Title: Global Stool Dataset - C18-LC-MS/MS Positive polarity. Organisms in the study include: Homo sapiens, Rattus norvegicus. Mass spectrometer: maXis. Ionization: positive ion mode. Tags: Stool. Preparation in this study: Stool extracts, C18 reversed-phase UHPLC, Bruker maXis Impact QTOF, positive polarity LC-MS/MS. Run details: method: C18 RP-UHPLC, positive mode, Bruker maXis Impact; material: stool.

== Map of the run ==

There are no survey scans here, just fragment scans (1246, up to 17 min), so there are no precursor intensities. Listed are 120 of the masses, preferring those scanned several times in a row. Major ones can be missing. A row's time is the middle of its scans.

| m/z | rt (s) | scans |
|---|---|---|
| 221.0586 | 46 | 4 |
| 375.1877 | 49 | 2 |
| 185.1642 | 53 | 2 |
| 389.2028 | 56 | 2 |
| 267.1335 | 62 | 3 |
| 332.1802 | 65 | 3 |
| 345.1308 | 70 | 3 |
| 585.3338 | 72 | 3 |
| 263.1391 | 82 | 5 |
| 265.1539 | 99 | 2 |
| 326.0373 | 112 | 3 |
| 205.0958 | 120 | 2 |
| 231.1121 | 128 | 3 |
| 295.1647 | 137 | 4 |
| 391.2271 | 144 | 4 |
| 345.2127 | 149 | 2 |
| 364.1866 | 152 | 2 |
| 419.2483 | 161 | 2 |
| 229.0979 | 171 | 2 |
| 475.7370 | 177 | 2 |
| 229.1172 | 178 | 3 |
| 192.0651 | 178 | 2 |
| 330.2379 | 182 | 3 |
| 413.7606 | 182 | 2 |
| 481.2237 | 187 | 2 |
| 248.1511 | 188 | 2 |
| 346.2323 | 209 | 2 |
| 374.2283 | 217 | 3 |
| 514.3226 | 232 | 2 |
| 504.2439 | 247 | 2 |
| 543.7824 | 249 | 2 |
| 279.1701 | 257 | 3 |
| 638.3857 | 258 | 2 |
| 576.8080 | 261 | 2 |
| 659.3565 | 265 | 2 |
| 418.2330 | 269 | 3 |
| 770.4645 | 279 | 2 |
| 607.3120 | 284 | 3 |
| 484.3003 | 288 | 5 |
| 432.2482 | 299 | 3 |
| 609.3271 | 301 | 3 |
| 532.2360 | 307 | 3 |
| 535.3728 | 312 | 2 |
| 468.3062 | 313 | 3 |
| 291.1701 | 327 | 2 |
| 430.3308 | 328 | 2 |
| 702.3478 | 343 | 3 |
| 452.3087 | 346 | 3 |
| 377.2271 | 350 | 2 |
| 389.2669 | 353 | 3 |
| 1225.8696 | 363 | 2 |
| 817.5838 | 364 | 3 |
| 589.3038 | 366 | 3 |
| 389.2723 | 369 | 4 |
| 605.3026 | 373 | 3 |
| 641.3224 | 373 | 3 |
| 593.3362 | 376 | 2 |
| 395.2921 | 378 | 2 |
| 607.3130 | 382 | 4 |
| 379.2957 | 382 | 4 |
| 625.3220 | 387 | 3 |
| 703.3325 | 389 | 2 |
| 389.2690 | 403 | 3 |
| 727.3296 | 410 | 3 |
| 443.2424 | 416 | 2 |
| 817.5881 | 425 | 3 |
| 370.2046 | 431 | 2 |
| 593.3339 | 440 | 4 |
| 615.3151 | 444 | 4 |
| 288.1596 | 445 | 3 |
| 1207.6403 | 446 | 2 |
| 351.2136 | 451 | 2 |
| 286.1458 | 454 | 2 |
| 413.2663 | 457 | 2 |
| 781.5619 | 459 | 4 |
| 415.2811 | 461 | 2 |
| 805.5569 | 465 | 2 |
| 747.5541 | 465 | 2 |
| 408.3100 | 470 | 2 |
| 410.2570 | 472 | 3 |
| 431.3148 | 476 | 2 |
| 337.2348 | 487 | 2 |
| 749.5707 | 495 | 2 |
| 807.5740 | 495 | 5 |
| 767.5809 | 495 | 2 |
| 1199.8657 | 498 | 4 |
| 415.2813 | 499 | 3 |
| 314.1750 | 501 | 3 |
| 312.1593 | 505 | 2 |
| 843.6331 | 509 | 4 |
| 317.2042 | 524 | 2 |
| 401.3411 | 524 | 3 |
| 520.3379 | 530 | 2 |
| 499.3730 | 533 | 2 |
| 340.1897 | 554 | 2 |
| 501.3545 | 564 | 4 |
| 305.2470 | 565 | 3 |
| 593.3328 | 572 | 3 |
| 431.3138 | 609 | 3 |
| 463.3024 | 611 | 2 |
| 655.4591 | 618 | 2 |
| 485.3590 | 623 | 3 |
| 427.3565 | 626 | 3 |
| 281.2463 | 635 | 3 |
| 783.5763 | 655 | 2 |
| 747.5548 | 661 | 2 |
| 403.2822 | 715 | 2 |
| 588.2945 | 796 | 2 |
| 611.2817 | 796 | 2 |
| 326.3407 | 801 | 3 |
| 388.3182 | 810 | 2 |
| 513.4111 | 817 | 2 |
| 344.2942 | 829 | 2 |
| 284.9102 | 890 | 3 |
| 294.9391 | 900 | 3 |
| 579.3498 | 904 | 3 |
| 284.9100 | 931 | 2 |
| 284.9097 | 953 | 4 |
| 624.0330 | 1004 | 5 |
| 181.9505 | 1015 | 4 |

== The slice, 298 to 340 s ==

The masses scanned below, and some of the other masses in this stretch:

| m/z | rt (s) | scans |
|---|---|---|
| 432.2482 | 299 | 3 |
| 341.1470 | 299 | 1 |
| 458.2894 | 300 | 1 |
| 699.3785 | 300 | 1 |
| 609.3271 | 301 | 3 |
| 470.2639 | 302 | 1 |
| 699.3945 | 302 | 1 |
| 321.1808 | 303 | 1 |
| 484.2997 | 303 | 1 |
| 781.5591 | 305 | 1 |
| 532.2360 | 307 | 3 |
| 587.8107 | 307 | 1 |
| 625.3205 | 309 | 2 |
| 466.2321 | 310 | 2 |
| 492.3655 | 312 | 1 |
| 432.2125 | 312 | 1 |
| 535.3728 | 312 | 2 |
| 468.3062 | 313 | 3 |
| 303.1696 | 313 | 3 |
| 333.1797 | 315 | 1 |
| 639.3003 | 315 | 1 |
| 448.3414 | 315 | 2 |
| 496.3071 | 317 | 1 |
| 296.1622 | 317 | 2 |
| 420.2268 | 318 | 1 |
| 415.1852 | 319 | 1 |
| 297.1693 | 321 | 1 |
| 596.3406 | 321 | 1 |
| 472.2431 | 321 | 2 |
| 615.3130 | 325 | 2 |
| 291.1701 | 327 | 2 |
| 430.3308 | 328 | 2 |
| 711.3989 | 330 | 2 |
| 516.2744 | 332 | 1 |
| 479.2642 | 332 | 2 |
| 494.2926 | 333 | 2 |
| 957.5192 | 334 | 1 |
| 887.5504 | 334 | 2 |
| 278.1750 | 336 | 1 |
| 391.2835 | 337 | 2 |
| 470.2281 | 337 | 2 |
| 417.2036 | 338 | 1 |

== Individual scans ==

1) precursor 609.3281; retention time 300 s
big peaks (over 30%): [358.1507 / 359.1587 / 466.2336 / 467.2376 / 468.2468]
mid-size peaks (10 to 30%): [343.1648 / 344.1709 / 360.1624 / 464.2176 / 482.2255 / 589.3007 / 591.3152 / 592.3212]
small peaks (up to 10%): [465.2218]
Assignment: Likely formula C33H44N4O7 ([M+H]+, ion C33H45N4O7+). Confidence 0.98.
Peaks: 343.1648 = C19H23N2O4+; 344.1709 = C16H26NO7+; 358.1507 = C19H22N2O5+•; 359.1587 = C19H23N2O5+; 467.2376 = C26H33N3O5+•; 468.2468 = C26H34N3O5+; 482.2255 = C26H32N3O6+; 591.3152 = C33H43N4O6+ (H2O lost)

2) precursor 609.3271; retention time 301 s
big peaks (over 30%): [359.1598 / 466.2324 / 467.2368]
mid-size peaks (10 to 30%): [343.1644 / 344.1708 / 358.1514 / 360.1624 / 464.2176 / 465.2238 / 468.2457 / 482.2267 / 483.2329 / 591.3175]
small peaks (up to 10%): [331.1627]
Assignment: Likely formula C33H44N4O7 ([M+H]+, ion C33H45N4O7+). Confidence 0.98. Likely class: Tetrapyrroles and derivatives.
Peaks: 343.1644 = C19H23N2O4+; 344.1708 = C16H26NO7+; 359.1598 = C19H23N2O5+; 465.2238 = C28H33O6+; 466.2324 = C26H32N3O5+; 467.2368 = C26H33N3O5+•; 468.2457 = C26H34N3O5+; 482.2267 = C26H32N3O6+; 483.2329 = C28H35O7+; 591.3175 = C33H43N4O6+ (H2O lost)

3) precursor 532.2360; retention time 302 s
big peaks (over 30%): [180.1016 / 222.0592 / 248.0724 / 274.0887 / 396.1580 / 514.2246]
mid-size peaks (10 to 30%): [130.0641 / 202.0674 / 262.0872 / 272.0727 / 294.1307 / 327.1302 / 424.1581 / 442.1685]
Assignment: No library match. Tentative formulas, best first: C22H39NNaO12+ 0.51. If right, neutral C22H39NO12, [M+Na]+. Under C22H39NNaO12+: peaks explained: 514.2246 C22H37NNaO11+, 327.1302 C12H23O10+, 294.1307 C13H21NNaO5+, 274.0887 C9H17NNaO7+, 272.0727 C9H15NNaO7+, 248.0724 C7H15NNaO7+, 202.0674 C6H13NNaO5+, 180.1016 C10H14NO2+, 130.0641 C9H8N+. Losses from the precursor: H2O to 514.2246.

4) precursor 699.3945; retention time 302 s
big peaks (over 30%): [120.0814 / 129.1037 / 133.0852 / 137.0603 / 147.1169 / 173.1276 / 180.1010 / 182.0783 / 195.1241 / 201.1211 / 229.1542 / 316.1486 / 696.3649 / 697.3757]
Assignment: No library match. No formula scored well. Fragments with one fitting formula: 147.1169 C11H15+, 120.0814 C8H10N+. Often a marker: 120.0814 (phenylalanine immonium); isomers are possible.

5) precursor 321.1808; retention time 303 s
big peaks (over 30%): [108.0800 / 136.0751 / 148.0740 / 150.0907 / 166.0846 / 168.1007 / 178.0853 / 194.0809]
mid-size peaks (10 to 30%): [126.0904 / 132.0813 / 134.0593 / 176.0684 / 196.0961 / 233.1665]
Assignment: Best ion formula, uncertain: C17H25N2O4+. Another ion of the same compound would help confirm this. Confidence 0.71.
Peaks: 108.0800 = C7H10N+; 126.0904 = C7H12NO+; 132.0813 = C9H10N+; 134.0593 = C8H8NO+; 136.0751 = C8H10NO+; 150.0907 = C9H12NO+; 166.0846 = C9H12NO2+; 168.1007 = C9H14NO2+; 178.0853 = C10H12NO2+; 194.0809 = C10H12NO3+; 196.0961 = C10H14NO3+

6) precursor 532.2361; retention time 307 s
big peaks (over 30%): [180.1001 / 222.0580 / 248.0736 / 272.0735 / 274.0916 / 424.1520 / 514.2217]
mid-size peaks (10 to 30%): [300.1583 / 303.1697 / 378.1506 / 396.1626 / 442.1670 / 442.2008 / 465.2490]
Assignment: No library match. Tentative formulas, best first: C26H39NNaO7S+ 0.11.

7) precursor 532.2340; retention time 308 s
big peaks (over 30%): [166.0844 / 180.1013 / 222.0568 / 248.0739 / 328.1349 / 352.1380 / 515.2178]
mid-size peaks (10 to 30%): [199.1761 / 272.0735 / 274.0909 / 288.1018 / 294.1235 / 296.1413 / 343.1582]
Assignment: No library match. No formula scored well.

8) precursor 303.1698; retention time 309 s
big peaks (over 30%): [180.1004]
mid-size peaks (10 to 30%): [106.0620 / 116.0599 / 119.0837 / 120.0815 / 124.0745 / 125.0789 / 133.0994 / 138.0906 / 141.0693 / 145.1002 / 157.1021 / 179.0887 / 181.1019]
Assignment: Likely formula C17H22N2O3 ([M+H]+, ion C17H23N2O3+). This scan alone may not settle the call. Confidence 0.72.
Peaks: 120.0815 = C8H10N+; 124.0745 = C7H10NO+; 138.0906 = C8H12NO+; 141.0693 = C11H9+; 145.1002 = C11H13+; 180.1004 = C10H14NO2+

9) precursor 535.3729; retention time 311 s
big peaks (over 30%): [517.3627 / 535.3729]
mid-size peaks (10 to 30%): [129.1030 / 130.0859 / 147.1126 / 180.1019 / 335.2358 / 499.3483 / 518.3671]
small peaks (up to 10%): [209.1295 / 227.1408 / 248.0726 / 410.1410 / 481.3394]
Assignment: The ion is C30H51N2O6+. Confidence 0.98.
Peaks: 129.1030 = C6H13N2O+; 130.0859 = C6H12NO2+; 147.1126 = C6H15N2O2+; 180.1019 = C10H14NO2+; 209.1295 = C11H17N2O2+; 227.1408 = C16H19O+; 481.3394 = C30H45N2O3+ (3 H2O lost); 499.3483 = C30H47N2O4+ (2 H2O lost); 517.3627 = C30H49N2O5+ (H2O lost); 535.3729 = C30H51N2O6+ precursor

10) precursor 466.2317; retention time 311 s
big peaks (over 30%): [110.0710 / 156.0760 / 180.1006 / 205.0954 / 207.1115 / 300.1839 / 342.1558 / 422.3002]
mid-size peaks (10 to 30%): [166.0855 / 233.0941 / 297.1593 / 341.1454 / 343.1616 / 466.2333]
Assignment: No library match. No formula scored well.

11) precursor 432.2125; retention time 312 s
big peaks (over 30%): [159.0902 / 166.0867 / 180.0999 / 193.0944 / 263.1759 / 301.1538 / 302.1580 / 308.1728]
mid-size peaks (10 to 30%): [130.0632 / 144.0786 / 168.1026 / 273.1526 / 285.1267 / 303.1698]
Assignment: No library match. Tentative formulas, best first: C22H30N3O6+ 0.23. Losses from the precursor: C5H7NO3 to 303.1698.

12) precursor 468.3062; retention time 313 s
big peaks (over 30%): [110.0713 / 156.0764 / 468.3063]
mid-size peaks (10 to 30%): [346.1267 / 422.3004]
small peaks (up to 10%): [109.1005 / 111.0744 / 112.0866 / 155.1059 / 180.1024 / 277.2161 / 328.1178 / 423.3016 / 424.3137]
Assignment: Likely formula C24H41N3O6 ([M+H]+, ion C24H42N3O6+). Confidence 0.80. Likely class: Carboxylic acids and derivatives.
Candidates for C24H41N3O6 [M+H]+, with the chance of each: CCCCCCCCC1OOC(CCCCCCCC(=O)NC(Cc2cnc[nH]2)C(=O)O)O1 (in silico): 0.12; other: 0.88
Peaks: 109.1005 = C8H13+; 110.0713 = C5H8N3+; 112.0866 = C5H10N3+; 155.1059 = C9H15O2+; 156.0764 = C6H10N3O2+; 180.1024 = C10H14NO2+; 277.2161 = C18H29O2+; 422.3004 = C23H40N3O4+ (CH2O2 lost); 424.3137 = C23H42N3O4+ (CO2 lost); 468.3063 = C24H42N3O6+ precursor

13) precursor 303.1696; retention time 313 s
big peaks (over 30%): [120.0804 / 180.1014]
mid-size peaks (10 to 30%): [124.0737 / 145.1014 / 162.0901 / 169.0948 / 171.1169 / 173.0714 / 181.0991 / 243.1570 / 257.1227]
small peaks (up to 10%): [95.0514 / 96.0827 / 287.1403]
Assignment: Likely formula C17H22N2O3 ([M+H]+, ion C17H23N2O3+). This scan alone may not settle the call. Confidence 0.73.
Peaks: 120.0804 = C8H10N+; 145.1014 = C11H13+; 162.0901 = C10H12NO+; 171.1169 = C13H15+; 173.0714 = C10H9N2O+; 180.1014 = C10H14NO2+; 287.1403 = C16H19N2O3+ (CH4 lost)

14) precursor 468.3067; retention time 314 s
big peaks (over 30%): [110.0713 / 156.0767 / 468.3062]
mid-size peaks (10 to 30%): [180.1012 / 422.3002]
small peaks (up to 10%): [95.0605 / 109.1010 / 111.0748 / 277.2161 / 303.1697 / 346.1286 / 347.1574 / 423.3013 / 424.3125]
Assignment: Best ion formula, uncertain: C24H42N3O6+. Confidence 0.77.
Peaks: 95.0605 = C5H7N2+; 109.1010 = C8H13+; 110.0713 = C5H8N3+; 156.0767 = C6H10N3O2+; 180.1012 = C10H14NO2+; 277.2161 = C18H29O2+; 422.3002 = C23H40N3O4+ (CH2O2 lost); 468.3062 = C24H42N3O6+ precursor

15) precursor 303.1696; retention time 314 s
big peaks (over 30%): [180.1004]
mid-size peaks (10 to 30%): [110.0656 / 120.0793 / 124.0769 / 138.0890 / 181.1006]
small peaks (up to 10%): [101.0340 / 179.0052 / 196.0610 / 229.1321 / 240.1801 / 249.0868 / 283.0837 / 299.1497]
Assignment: Likely formula C17H22N2O3 ([M+H]+, ion C17H23N2O3+). This scan alone may not settle the call. Confidence 0.72.
Peaks: 101.0340 = C3H5N2O2+; 120.0793 = C8H10N+; 180.1004 = C10H14NO2+; 181.1006 = C14H13+; 229.1321 = C14H17N2O+ (C3H6O2 lost)

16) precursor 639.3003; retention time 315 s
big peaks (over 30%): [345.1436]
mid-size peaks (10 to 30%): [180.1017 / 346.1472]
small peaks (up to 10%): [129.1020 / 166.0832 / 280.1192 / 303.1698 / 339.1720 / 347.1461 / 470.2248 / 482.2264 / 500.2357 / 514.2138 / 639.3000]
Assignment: Likely formula C33H42N4O9 ([M+H]+, ion C33H43N4O9+). This scan alone may not settle the call. Confidence 0.79.
Peaks: 129.1020 = C6H13N2O+; 180.1017 = C10H14NO2+; 303.1698 = C17H23N2O3+; 345.1436 = C18H21N2O5+; 482.2264 = C26H32N3O6+; 500.2357 = C26H34N3O7+; 514.2138 = C26H32N3O8+; 639.3000 = C33H43N4O9+ precursor

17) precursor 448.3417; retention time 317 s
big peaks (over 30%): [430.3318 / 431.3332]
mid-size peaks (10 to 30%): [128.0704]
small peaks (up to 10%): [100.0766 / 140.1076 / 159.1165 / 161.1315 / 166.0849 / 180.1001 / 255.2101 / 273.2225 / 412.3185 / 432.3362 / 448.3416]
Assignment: The ion is C27H46NO4+. Confidence 1.00.
Peaks: 128.0704 = C6H10NO2+; 273.2225 = C19H29O+; 430.3318 = C27H44NO3+ (H2O lost); 448.3416 = C27H46NO4+ precursor

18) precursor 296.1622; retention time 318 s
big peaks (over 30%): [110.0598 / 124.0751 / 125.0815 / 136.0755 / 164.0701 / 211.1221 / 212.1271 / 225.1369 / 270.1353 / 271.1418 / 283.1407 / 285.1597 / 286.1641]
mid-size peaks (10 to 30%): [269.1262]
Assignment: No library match. No formula scored well.

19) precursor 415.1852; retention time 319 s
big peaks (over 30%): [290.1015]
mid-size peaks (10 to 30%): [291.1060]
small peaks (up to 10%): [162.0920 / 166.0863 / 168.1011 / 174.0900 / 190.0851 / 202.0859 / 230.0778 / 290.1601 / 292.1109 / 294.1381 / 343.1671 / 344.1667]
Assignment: Best ion formula, uncertain: C22H27N2O6+. Confidence 0.50.
Peaks: 290.1015 = C15H16NO5+

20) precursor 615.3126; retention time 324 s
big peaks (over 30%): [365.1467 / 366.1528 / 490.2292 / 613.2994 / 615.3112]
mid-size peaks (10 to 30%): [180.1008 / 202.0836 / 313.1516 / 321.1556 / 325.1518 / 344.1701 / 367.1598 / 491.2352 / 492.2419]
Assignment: [M+Na]+ of C33H44N4O6; best candidate, uncertain: Urobilinogen, CCC1=C(C)C(Cc2[nH]c(Cc3[nH]c(CC4NC(=O)C(C)=C4CC)c(C)c3CCC(=O)O)c(CCC(=O)O)c2C)NC1=O. Confidence 0.60. Likely class: Tetrapyrroles and derivatives.
Candidates for C33H44N4O6 [M+Na]+, with the chance of each: Urobilinogen, CCC1=C(C)C(Cc2[nH]c(Cc3[nH]c(CC4NC(=O)C(C)=C4CC)c(C)c3CCC(=O)O)c(CCC(=O)O)c2C)NC1=O: 0.60; CCC1=C(C)C(Cc2[nH]c(Cc3[nH]c(CC4NC(=O)C(CC)=C4C)c(C)c3CCC(=O)O)c(CCC(=O)O)c2C)NC1=O: 0.05; other: 0.35
Peaks: 180.1008 = C10H14NO2+; 202.0836 = C10H13NNaO2+; 491.2352 = C32H31N2O3+; 492.2419 = C26H35N3NaO5+; 615.3112 = C33H44N4NaO6+ precursor

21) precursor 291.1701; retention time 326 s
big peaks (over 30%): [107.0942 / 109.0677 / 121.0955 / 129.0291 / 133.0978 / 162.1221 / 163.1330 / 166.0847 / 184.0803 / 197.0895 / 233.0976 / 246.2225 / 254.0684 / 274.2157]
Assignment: Best ion formula, uncertain: C16H23N2O3+. This scan alone may not settle the call. Much of the strong signal is not assigned to this ion.

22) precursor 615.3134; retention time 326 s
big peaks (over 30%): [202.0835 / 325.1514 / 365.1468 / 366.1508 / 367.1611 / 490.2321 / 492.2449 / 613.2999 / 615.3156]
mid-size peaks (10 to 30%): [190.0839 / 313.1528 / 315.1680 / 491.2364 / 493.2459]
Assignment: [M+Na]+ of C33H44N4O6; best candidate, uncertain: Urobilinogen, CCC1=C(C)C(Cc2[nH]c(Cc3[nH]c(CC4NC(=O)C(C)=C4CC)c(C)c3CCC(=O)O)c(CCC(=O)O)c2C)NC1=O. Confidence 0.58.
Candidates for C33H44N4O6 [M+Na]+, with the chance of each: Urobilinogen, CCC1=C(C)C(Cc2[nH]c(Cc3[nH]c(CC4NC(=O)C(C)=C4CC)c(C)c3CCC(=O)O)c(CCC(=O)O)c2C)NC1=O: 0.58; CCC1=C(C)C(Cc2[nH]c(Cc3[nH]c(CC4NC(=O)C(CC)=C4C)c(C)c3CCC(=O)O)c(CCC(=O)O)c2C)NC1=O: 0.05; other: 0.37
Peaks: 190.0839 = C9H13NNaO2+; 202.0835 = C10H13NNaO2+; 615.3156 = C33H44N4NaO6+ precursor

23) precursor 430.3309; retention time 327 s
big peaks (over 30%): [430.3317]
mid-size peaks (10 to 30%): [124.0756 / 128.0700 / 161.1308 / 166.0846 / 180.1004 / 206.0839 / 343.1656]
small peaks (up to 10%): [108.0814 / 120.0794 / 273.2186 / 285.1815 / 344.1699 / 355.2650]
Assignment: Best ion formula, uncertain: C27H44NO3+.

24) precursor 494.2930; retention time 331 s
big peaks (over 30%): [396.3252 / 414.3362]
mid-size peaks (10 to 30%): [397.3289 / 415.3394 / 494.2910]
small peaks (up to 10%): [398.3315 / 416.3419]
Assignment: Likely formula C27H43NO5S ([M+H]+, ion C27H44NO5S+). Confidence 0.81.
Peaks: 396.3252 = C27H42NO+ (H2O4S lost); 414.3362 = C27H44NO2+ (SO3 lost); 494.2910 = C27H44NO5S+ precursor

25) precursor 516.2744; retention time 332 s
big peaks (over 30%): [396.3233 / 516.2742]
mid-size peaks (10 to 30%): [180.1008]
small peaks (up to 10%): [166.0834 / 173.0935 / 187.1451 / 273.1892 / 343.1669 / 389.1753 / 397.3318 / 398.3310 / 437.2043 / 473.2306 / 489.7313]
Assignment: Elutes with scan 24, and together they fit one molecule, C27H43NO5S, as [M+H]+ there and [M+Na]+ here. The ion is then C27H43NNaO5S+.
Peaks: 166.0834 = C7H13NNaO2+; 173.0935 = C10H14NaO+; 180.1008 = C10H14NO2+; 273.1892 = C15H29O2S+; 343.1669 = C19H28NaO2S+; 396.3233 = C25H43NNaO+; 473.2306 = C25H38NaO5S+ (C2H5N lost); 516.2742 = C27H43NNaO5S+ precursor

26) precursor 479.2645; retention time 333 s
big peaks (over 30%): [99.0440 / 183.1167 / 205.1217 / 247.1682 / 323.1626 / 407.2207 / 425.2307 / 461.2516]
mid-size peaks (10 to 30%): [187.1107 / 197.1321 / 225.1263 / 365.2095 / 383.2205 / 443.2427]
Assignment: Likely formula C26H38O8 ([M+H]+, ion C26H39O8+). Confidence 0.82.
Candidates for C26H38O8 [M+H]+, with the chance of each: C=C1CC2C(C)(CCC(=O)O)C(C(C)(C)O)CCC2(C)C2C(=O)OC(C)(C(=O)OC)C(=O)C12C: 0.19; C=C1CC2C(C)(CCC(=O)O)C(C(C)(C)O)CCC2(C)C2(C(=O)OC)C(=O)C(C)(O)C(=O)C12C: 0.04; other: 0.77
Peaks: 99.0440 = C5H7O2+; 183.1167 = C14H15+; 187.1107 = C13H15O+; 197.1321 = C15H17+; 205.1217 = C13H17O2+; 225.1263 = C16H17O+; 247.1682 = C16H23O2+; 365.2095 = C24H29O3+; 383.2205 = C24H31O4+; 407.2207 = C26H31O4+; 425.2307 = C26H33O5+ (3 H2O lost); 443.2427 = C26H35O6+ (2 H2O lost); 461.2516 = C26H37O7+ (H2O lost)

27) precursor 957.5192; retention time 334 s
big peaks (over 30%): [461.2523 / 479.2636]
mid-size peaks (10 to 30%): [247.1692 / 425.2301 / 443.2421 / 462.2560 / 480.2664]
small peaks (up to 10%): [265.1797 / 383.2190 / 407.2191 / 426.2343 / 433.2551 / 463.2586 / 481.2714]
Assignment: Comes out with scan 26, and together they fit one molecule, C26H38O8, as [M+H]+ there and [2M+H]+ here. That would make the ion C52H77O16+.
Peaks: 247.1692 = C16H23O2+; 265.1797 = C16H25O3+; 383.2190 = C24H31O4+; 407.2191 = C26H31O4+; 425.2301 = C26H33O5+; 433.2551 = C25H37O6+; 443.2421 = C26H35O6+; 461.2523 = C26H37O7+; 479.2636 = C26H39O8+

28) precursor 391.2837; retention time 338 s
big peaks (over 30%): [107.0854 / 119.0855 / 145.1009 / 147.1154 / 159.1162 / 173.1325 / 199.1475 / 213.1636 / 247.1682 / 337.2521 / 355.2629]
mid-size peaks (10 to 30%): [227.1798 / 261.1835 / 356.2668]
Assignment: Neutral formula C24H40O5 ([M+H-H2O]+); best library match cholic acid, SMILES C1C(O)CCC2(C)C1CC(O)C1C2CC(O)C2(C)C(C(C)CCC(=O)O)CCC12. The spectrum does not separate it from Muricholic acid (CC(CCC(=O)O)C1CCC2C3C(O)C(O)C4CC(O)CCC4(C)C3CCC12C). Class: Steroids and steroid derivatives.
Peaks: 107.0854 = C8H11+; 119.0855 = C9H11+; 145.1009 = C11H13+; 147.1154 = C11H15+; 159.1162 = C12H15+; 173.1325 = C13H17+; 199.1475 = C15H19+; 213.1636 = C16H21+; 227.1798 = C17H23+; 247.1682 = C16H23O2+; 261.1835 = C17H25O2+; 337.2521 = C24H33O+ (3 H2O lost); 355.2629 = C24H35O2+ (2 H2O lost)

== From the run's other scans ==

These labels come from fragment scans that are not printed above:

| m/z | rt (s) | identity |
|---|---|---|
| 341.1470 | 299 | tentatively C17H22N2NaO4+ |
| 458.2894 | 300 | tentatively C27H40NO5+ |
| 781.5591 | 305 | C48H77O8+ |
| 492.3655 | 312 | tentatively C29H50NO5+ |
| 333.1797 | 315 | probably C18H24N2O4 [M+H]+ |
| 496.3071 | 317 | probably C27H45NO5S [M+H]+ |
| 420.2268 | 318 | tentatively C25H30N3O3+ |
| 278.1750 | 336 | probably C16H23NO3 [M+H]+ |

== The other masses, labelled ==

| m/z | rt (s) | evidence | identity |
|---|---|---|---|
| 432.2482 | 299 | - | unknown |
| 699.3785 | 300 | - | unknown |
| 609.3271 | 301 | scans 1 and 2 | probably C33H44N4O7 [M+H]+ |
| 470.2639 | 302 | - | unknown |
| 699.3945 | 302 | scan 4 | unknown |
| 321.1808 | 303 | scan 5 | tentatively C17H25N2O4+ |
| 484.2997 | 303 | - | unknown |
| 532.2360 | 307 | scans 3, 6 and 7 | unknown |
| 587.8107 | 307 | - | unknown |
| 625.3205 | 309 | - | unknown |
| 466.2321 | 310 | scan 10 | unknown |
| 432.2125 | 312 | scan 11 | unknown |
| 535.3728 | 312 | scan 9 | C30H51N2O6+ |
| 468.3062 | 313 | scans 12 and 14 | probably C24H41N3O6 [M+H]+ |
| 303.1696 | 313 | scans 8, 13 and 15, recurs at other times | probably C17H22N2O3 [M+H]+ (perhaps background, or a peak's tail) |
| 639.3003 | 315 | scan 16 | probably C33H42N4O9 [M+H]+ |
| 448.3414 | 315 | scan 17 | C27H46NO4+ |
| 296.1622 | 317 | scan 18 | unknown |
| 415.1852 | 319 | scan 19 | tentatively C22H27N2O6+ |
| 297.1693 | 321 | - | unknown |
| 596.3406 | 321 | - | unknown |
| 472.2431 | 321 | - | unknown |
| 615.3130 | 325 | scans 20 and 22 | tentatively Urobilinogen, C33H44N4O6 [M+Na]+ |
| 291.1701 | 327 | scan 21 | tentatively C16H23N2O3+ (the spectrum may be mixed) |
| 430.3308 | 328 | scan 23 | tentatively C27H44NO3+ |
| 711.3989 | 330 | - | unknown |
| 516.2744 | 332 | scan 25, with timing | probably [M+Na]+ of the molecule that gives 494.2926 (C27H43NO5S) |
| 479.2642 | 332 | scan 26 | probably C26H38O8 [M+H]+ |
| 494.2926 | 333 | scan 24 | probably C27H43NO5S [M+H]+ |
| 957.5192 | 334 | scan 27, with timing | probably [2M+H]+ of the molecule that gives 479.2642 (C26H38O8) |
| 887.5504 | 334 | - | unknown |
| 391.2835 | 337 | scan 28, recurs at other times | putatively cholic acid or an isomer, C24H40O5 [M+H-H2O]+ (perhaps background, or a peak's tail) |
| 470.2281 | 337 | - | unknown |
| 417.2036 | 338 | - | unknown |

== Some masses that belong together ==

- At 332 s, 2 masses probably come from one molecule, C26H38O8: 479.2642 [M+H]+ and 957.5192 [2M+H]+.
- At 333 s, 2 masses probably come from one molecule, C27H43NO5S: 494.2926 [M+H]+ and 516.2744 [M+Na]+.